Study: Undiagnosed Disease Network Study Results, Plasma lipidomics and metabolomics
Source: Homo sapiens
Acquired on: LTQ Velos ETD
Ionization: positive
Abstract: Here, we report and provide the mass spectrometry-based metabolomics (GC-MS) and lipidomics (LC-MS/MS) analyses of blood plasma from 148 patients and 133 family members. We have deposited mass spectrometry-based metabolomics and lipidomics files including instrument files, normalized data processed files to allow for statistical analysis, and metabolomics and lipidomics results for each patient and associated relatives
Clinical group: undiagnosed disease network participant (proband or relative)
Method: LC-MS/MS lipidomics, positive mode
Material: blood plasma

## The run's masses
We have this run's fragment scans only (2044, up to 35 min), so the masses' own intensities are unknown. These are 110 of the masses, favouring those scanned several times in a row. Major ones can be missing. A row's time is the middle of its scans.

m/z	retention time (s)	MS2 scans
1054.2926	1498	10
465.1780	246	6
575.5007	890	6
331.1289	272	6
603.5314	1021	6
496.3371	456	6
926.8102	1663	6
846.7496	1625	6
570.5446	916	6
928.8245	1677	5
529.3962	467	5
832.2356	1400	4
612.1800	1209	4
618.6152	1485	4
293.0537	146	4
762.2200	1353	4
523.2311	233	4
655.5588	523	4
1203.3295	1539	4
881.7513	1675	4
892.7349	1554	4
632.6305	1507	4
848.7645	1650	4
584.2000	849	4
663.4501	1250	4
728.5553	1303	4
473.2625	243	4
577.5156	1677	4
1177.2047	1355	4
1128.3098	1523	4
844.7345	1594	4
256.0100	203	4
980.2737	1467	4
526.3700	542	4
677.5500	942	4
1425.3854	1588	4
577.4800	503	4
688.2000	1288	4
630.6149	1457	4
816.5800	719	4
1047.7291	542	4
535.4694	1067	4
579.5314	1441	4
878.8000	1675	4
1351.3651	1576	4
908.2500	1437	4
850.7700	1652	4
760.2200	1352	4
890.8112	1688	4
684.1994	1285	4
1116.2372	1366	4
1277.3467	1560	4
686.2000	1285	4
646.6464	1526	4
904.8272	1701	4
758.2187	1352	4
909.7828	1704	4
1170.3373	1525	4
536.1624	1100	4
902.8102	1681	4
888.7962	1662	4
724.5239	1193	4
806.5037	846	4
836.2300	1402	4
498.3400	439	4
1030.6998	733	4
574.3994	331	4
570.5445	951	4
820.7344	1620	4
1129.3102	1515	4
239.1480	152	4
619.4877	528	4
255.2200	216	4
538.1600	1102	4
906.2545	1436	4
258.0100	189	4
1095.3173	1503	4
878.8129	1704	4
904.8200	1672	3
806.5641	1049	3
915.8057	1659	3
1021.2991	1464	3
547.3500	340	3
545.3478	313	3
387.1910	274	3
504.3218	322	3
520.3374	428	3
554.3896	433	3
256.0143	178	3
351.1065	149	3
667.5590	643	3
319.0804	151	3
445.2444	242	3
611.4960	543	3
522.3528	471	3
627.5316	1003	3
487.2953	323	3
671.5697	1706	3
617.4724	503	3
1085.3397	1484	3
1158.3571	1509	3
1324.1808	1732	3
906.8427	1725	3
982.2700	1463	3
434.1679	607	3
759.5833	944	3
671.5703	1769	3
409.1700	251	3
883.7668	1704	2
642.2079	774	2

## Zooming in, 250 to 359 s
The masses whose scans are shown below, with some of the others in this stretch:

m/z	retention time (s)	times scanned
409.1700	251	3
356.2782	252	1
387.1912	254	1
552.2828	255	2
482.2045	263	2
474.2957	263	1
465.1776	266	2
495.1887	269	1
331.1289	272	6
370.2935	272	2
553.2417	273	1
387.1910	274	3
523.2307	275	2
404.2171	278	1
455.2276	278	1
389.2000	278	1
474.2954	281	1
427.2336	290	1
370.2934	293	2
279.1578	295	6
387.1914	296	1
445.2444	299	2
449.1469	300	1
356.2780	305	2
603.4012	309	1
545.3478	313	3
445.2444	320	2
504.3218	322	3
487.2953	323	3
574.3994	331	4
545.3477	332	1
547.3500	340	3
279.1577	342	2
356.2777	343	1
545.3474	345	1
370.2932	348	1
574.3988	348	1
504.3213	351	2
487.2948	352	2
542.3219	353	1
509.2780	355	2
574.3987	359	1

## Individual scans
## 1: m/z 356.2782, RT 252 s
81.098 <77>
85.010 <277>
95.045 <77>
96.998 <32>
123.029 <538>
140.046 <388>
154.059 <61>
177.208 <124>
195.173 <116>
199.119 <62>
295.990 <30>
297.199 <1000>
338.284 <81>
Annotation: Ion formula probably C20H38NO4+. This scan alone may not settle the call. Some main peaks are unassigned, so the spectrum may be mixed.

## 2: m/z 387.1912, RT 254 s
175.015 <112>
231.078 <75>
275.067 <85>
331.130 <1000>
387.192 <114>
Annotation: Candidate ion formulas, none certain: C19H32O6P+, score 0.57; C24H28NaO3+, score 0.09. If C19H32O6P+: peaks explained: 331.130 C15H24O6P+, 275.067 C11H16O6P+, 231.078 C10H16O4P+, 175.015 C6H8O4P+. Losses from the precursor: C4H8 to 331.130.

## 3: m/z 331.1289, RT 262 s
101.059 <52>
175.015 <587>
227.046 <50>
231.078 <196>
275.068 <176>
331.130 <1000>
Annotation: Ion formula probably C15H24O6P+.
Peaks:
m/z 101.059 C5H9O2+
m/z 175.015 C6H8O4P+
m/z 227.046 C10H12O4P+
m/z 231.078 C10H16O4P+
m/z 275.068 C11H16O6P+ loss of C4H8
m/z 331.130 C15H24O6P+ precursor
Chance of each structure for C15H23O6P [M+H]+:
CCCCOP(=O)(OCC1(CO)COC1)Oc1ccccc1 (in silico): 0.15
none of these: 0.85

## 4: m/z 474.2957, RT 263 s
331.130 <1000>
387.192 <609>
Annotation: Candidate ion formulas, none certain: C24H45NO6P+, score 0.53. The first would be C24H44NO6P as [M+H]+. If C24H45NO6P+: assigned ions: 387.192 C19H32O6P+, 331.130 C15H24O6P+.

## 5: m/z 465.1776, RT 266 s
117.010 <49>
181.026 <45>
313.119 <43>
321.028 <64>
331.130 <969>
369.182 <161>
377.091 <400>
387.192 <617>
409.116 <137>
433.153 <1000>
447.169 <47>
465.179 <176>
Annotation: Candidate ion formulas, none certain: C20H35O8P2+, score 0.69. The first would be C20H34O8P2 as [M+H]+. If C20H35O8P2+: assigned ions: 447.169 C20H33O7P2+, 433.153 C19H31O7P2+, 409.116 C16H27O8P2+, 377.091 C15H23O7P2+, 369.182 C19H30O5P+, 321.028 C11H15O7P2+, 313.119 C15H22O5P+, 181.026 C5H10O5P+. Losses from the precursor: CH4O to 433.153, C4H8 to 409.116.

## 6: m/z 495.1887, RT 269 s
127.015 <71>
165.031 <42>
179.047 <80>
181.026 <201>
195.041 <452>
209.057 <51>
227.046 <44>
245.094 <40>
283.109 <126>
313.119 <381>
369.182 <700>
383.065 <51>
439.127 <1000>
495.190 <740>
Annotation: Candidate ion formulas, none certain: C21H37O9P2+, score 0.72. The first would be C21H36O9P2 as [M+H]+. If C21H37O9P2+: assigned product ions: 439.127 C17H29O9P2+, 383.065 C13H21O9P2+, 369.182 C19H30O5P+, 313.119 C15H22O5P+, 283.109 C14H20O4P+, 227.046 C10H12O4P+, 209.057 C7H14O5P+, 195.041 C6H12O5P+, 181.026 C5H10O5P+, 179.047 C6H12O4P+, 165.031 C5H10O4P+, 127.015 C2H8O4P+. Losses from the precursor: C4H8 to 439.127.

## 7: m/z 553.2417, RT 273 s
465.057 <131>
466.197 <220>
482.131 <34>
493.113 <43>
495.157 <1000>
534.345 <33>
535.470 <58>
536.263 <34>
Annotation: Ion formula probably C32H33N4O5+. Some main peaks are unassigned, so the spectrum may be mixed.

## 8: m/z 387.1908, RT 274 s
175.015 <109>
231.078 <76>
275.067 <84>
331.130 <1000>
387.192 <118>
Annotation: Candidate ion formulas, none certain: C19H32O6P+, score 0.57; C24H28NaO3+, score 0.09. If C19H32O6P+: fragment formulas: 331.130 C15H24O6P+, 275.067 C11H16O6P+, 231.078 C10H16O4P+, 175.015 C6H8O4P+. Losses from the precursor: C4H8 to 331.130.

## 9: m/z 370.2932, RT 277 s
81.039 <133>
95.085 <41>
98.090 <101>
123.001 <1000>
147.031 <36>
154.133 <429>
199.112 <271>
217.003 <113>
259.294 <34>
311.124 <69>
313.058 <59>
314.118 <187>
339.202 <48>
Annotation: Ion formula probably C21H40NO4+. This scan alone may not settle the call. Some main peaks are unassigned, so the spectrum may be mixed.

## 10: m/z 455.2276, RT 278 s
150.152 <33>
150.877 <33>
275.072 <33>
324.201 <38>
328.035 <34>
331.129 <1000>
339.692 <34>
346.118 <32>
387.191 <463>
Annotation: Ion formula probably C25H27N8O+. This scan alone may not settle the call.
Peaks:
m/z 331.129 C18H15N6O+
m/z 387.191 C22H23N6O+ loss of C3H4N2

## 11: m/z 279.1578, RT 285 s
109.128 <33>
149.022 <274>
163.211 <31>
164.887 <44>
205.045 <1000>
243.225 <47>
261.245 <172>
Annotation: The ion is C16H23O4+. This scan alone may not settle the call. Some main peaks are unassigned, so the spectrum may be mixed.

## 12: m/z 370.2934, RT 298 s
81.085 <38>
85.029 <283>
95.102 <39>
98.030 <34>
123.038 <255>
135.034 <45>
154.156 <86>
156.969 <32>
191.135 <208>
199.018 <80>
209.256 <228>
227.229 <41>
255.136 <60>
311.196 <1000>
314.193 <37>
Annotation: Ion formula probably C21H40NO4+. Some main peaks are unassigned, so the spectrum may be mixed.

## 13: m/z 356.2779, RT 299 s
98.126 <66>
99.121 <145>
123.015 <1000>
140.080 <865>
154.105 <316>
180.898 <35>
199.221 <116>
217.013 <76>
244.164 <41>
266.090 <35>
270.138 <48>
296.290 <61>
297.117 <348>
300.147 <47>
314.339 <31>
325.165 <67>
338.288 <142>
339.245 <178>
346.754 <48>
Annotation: Ion formula probably C20H38NO4+. This scan alone may not settle the call. Some main peaks are unassigned, so the spectrum may be mixed.

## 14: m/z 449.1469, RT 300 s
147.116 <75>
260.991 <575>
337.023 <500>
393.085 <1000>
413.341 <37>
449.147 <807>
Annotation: Candidate ion formulas, none certain: C19H31O8P2+, score 0.38; C24H27NaO5P+, score 0.13. Losses from the precursor: C4H8 to 393.085. Small ions: 147.116 C11H15+.

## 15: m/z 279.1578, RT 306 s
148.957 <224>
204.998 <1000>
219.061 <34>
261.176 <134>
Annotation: The ion is C16H23O4+. This scan alone may not settle the call. Some main peaks are unassigned, so the spectrum may be mixed.

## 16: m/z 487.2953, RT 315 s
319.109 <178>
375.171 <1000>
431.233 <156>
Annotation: [M+H]+ of C29H43O4P; best candidate, uncertain: CC(C)(C)c1cc2c(c(C(C)(C)C)c1)OP(=O)(O)Oc1c(cc(C(C)(C)C)cc1C(C)(C)C)C2. Class: Organic phosphoric acids and derivatives.
Peaks:
m/z 319.109 C17H20O4P+
m/z 375.171 C21H28O4P+
m/z 431.233 C25H36O4P+ loss of C4H8
Chance of each structure for C29H43O4P [M+H]+:
CC(C)(C)c1cc2c(c(C(C)(C)C)c1)OP(=O)(O)Oc1c(cc(C(C)(C)C)cc1C(C)(C)C)C2: 0.54
CC(C)(C)c1ccc2c(C(C)(C)C)c1Cc1c(C(C)(C)C)ccc(c1C(C)(C)C)OP(=O)(O)O2: 0.04
COP1(=O)Oc2c(cc(C(C)(C)C)cc2C(C)(C)C)-c2cc(C(C)(C)C)cc(C(C)(C)C)c2O1: 0.04
CC(C)(C)c1cc2c(c(C(C)(C)C)c1)Cc1c(cc(C(C)(C)C)cc1C(C)(C)C)OP(=O)(O)O2: 0.04
none of these: 0.34

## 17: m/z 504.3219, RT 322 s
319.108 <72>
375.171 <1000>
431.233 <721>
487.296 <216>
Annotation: Appears at about the same time as scan 16, and together they fit one molecule, C29H43O4P, as [M+H]+ there and [M+NH4]+ here. That would make the ion C29H47NO4P+.
Peaks:
m/z 319.108 C17H20O4P+
m/z 375.171 C21H28O4P+
m/z 431.233 C25H36O4P+ loss of C4H11N
m/z 487.296 C29H44O4P+ loss of NH3
Chance of each structure for C29H43O4P [M+NH4]+:
CC(C)(C)c1cc2c(c(C(C)(C)C)c1)OP(=O)(O)Oc1c(cc(C(C)(C)C)cc1C(C)(C)C)C2: 0.47
none of these: 0.53

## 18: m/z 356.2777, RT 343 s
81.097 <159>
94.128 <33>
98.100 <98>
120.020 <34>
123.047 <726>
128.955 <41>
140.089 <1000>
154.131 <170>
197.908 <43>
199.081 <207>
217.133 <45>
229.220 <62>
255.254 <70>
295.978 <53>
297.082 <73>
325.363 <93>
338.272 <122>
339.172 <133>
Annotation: Ion formula probably C20H38NO4+. Some main peaks are unassigned, so the spectrum may be mixed.

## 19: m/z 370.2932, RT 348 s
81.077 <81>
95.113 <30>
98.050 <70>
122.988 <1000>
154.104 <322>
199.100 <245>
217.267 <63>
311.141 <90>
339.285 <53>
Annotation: Ion formula probably C21H40NO4+. Some main peaks are unassigned, so the spectrum may be mixed.

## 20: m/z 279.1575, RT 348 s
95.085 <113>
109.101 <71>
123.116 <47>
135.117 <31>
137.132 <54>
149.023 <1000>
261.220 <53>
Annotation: Tentatively Dibutyl phthalate, CCCCOC(=O)c1ccccc1C(=O)OCCCC or a related isomer (C16H22O4, [M+H]+). Class: Benzene and substituted derivatives.
Peaks:
m/z 95.085 C7H11+
m/z 109.101 C8H13+
m/z 123.116 C9H15+
m/z 137.132 C10H17+
m/z 149.023 C8H5O3+

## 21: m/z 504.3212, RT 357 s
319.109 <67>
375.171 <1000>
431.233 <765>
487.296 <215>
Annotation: Ion formula probably C29H47NO4P+.
Peaks:
m/z 319.109 C17H20O4P+
m/z 375.171 C21H28O4P+
m/z 431.233 C25H36O4P+ loss of C4H11N
m/z 487.296 C29H44O4P+ loss of NH3
Chance of each structure for C29H43O4P [M+NH4]+:
CC(C)(C)c1cc2c(c(C(C)(C)C)c1)OP(=O)(O)Oc1c(cc(C(C)(C)C)cc1C(C)(C)C)C2: 0.47
none of these: 0.53

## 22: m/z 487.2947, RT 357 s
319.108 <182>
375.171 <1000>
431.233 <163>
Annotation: [M+H]+ of C29H43O4P; best candidate, uncertain: CC(C)(C)c1cc2c(c(C(C)(C)C)c1)OP(=O)(O)Oc1c(cc(C(C)(C)C)cc1C(C)(C)C)C2. Class: Organic phosphoric acids and derivatives.
Peaks:
m/z 319.108 C17H20O4P+
m/z 375.171 C21H28O4P+
m/z 431.233 C25H36O4P+ loss of C4H8
Chance of each structure for C29H43O4P [M+H]+:
CC(C)(C)c1cc2c(c(C(C)(C)C)c1)OP(=O)(O)Oc1c(cc(C(C)(C)C)cc1C(C)(C)C)C2: 0.54
CC(C)(C)c1ccc2c(C(C)(C)C)c1Cc1c(C(C)(C)C)ccc(c1C(C)(C)C)OP(=O)(O)O2: 0.04
COP1(=O)Oc2c(cc(C(C)(C)C)cc2C(C)(C)C)-c2cc(C(C)(C)C)cc(C(C)(C)C)c2O1: 0.04
CC(C)(C)c1cc2c(c(C(C)(C)C)c1)Cc1c(cc(C(C)(C)C)cc1C(C)(C)C)OP(=O)(O)O2: 0.04
none of these: 0.34

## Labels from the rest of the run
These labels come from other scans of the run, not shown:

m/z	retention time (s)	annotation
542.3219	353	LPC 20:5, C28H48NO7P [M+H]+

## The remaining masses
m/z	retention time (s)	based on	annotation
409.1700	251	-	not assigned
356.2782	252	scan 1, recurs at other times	tentatively C20H38NO4+ (the spectrum may be mixed) (perhaps background, or a peak's tail)
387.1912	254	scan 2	not assigned
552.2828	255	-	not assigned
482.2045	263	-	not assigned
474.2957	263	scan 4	not assigned
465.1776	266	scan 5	not assigned
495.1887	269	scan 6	not assigned
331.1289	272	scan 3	tentatively C15H24O6P+
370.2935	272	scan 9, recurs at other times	tentatively C21H40NO4+ (the spectrum may be mixed) (perhaps background, or a peak's tail)
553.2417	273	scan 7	tentatively C32H33N4O5+ (the spectrum may be mixed)
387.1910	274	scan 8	not assigned
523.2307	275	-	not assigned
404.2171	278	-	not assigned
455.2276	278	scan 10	tentatively C25H27N8O+
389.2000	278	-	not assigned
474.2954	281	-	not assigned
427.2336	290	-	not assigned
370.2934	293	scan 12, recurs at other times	tentatively C21H40NO4+ (the spectrum may be mixed) (perhaps background, or a peak's tail)
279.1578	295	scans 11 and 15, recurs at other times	probably C16H23O4+ (the spectrum may be mixed) (perhaps background, or a peak's tail)
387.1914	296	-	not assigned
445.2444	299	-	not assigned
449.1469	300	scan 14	not assigned
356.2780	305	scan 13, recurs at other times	tentatively C20H38NO4+ (the spectrum may be mixed) (perhaps background, or a peak's tail)
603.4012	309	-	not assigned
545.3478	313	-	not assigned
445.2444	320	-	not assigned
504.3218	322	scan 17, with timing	probably [M+NH4]+ of the molecule that gives 487.2953 (C29H43O4P), usually a lab contaminant
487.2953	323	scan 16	tentatively CC(C)(C)c1cc2c(c(C(C)(C)C)c1)OP(=O)(O)Oc1c(cc(C(C)(C)C)cc1C(C)(C)C)C2, C29H43O4P [M+H]+, usually a lab contaminant
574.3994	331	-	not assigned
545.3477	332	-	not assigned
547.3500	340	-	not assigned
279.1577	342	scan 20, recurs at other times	tentatively Dibutyl phthalate or an isomer, C16H22O4 [M+H]+, usually a lab contaminant (perhaps background, or a peak's tail)
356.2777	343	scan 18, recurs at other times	tentatively C20H38NO4+ (the spectrum may be mixed) (perhaps background, or a peak's tail)
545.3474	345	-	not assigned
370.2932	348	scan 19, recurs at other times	tentatively C21H40NO4+ (the spectrum may be mixed) (perhaps background, or a peak's tail)
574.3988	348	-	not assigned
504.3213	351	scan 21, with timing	probably [M+NH4]+ of the molecule that gives 487.2948 (C29H43O4P), usually a lab contaminant
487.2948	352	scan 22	tentatively CC(C)(C)c1cc2c(c(C(C)(C)C)c1)OP(=O)(O)Oc1c(cc(C(C)(C)C)cc1C(C)(C)C)C2, C29H43O4P [M+H]+, usually a lab contaminant
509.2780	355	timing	probably [M+Na]+ of the molecule that gives 487.2948 (C29H43O4P), usually a lab contaminant
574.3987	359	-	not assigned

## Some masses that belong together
- At 323 s, 2 masses probably come from one molecule, tentatively CC(C)(C)c1cc2c(c(C(C)(C)C)c1)OP(=O)(O)Oc1c(cc(C(C)(C)C)cc1C(C)(C)C)C2 (C29H43O4P), usually a lab contaminant: 487.2953 [M+H]+ and 504.3218 [M+NH4]+.
- At 352 s, 3 masses probably come from one molecule, tentatively CC(C)(C)c1cc2c(c(C(C)(C)C)c1)OP(=O)(O)Oc1c(cc(C(C)(C)C)cc1C(C)(C)C)C2 (C29H43O4P), usually a lab contaminant: 487.2948 [M+H]+, 509.2780 [M+Na]+ and 504.3213 [M+NH4]+.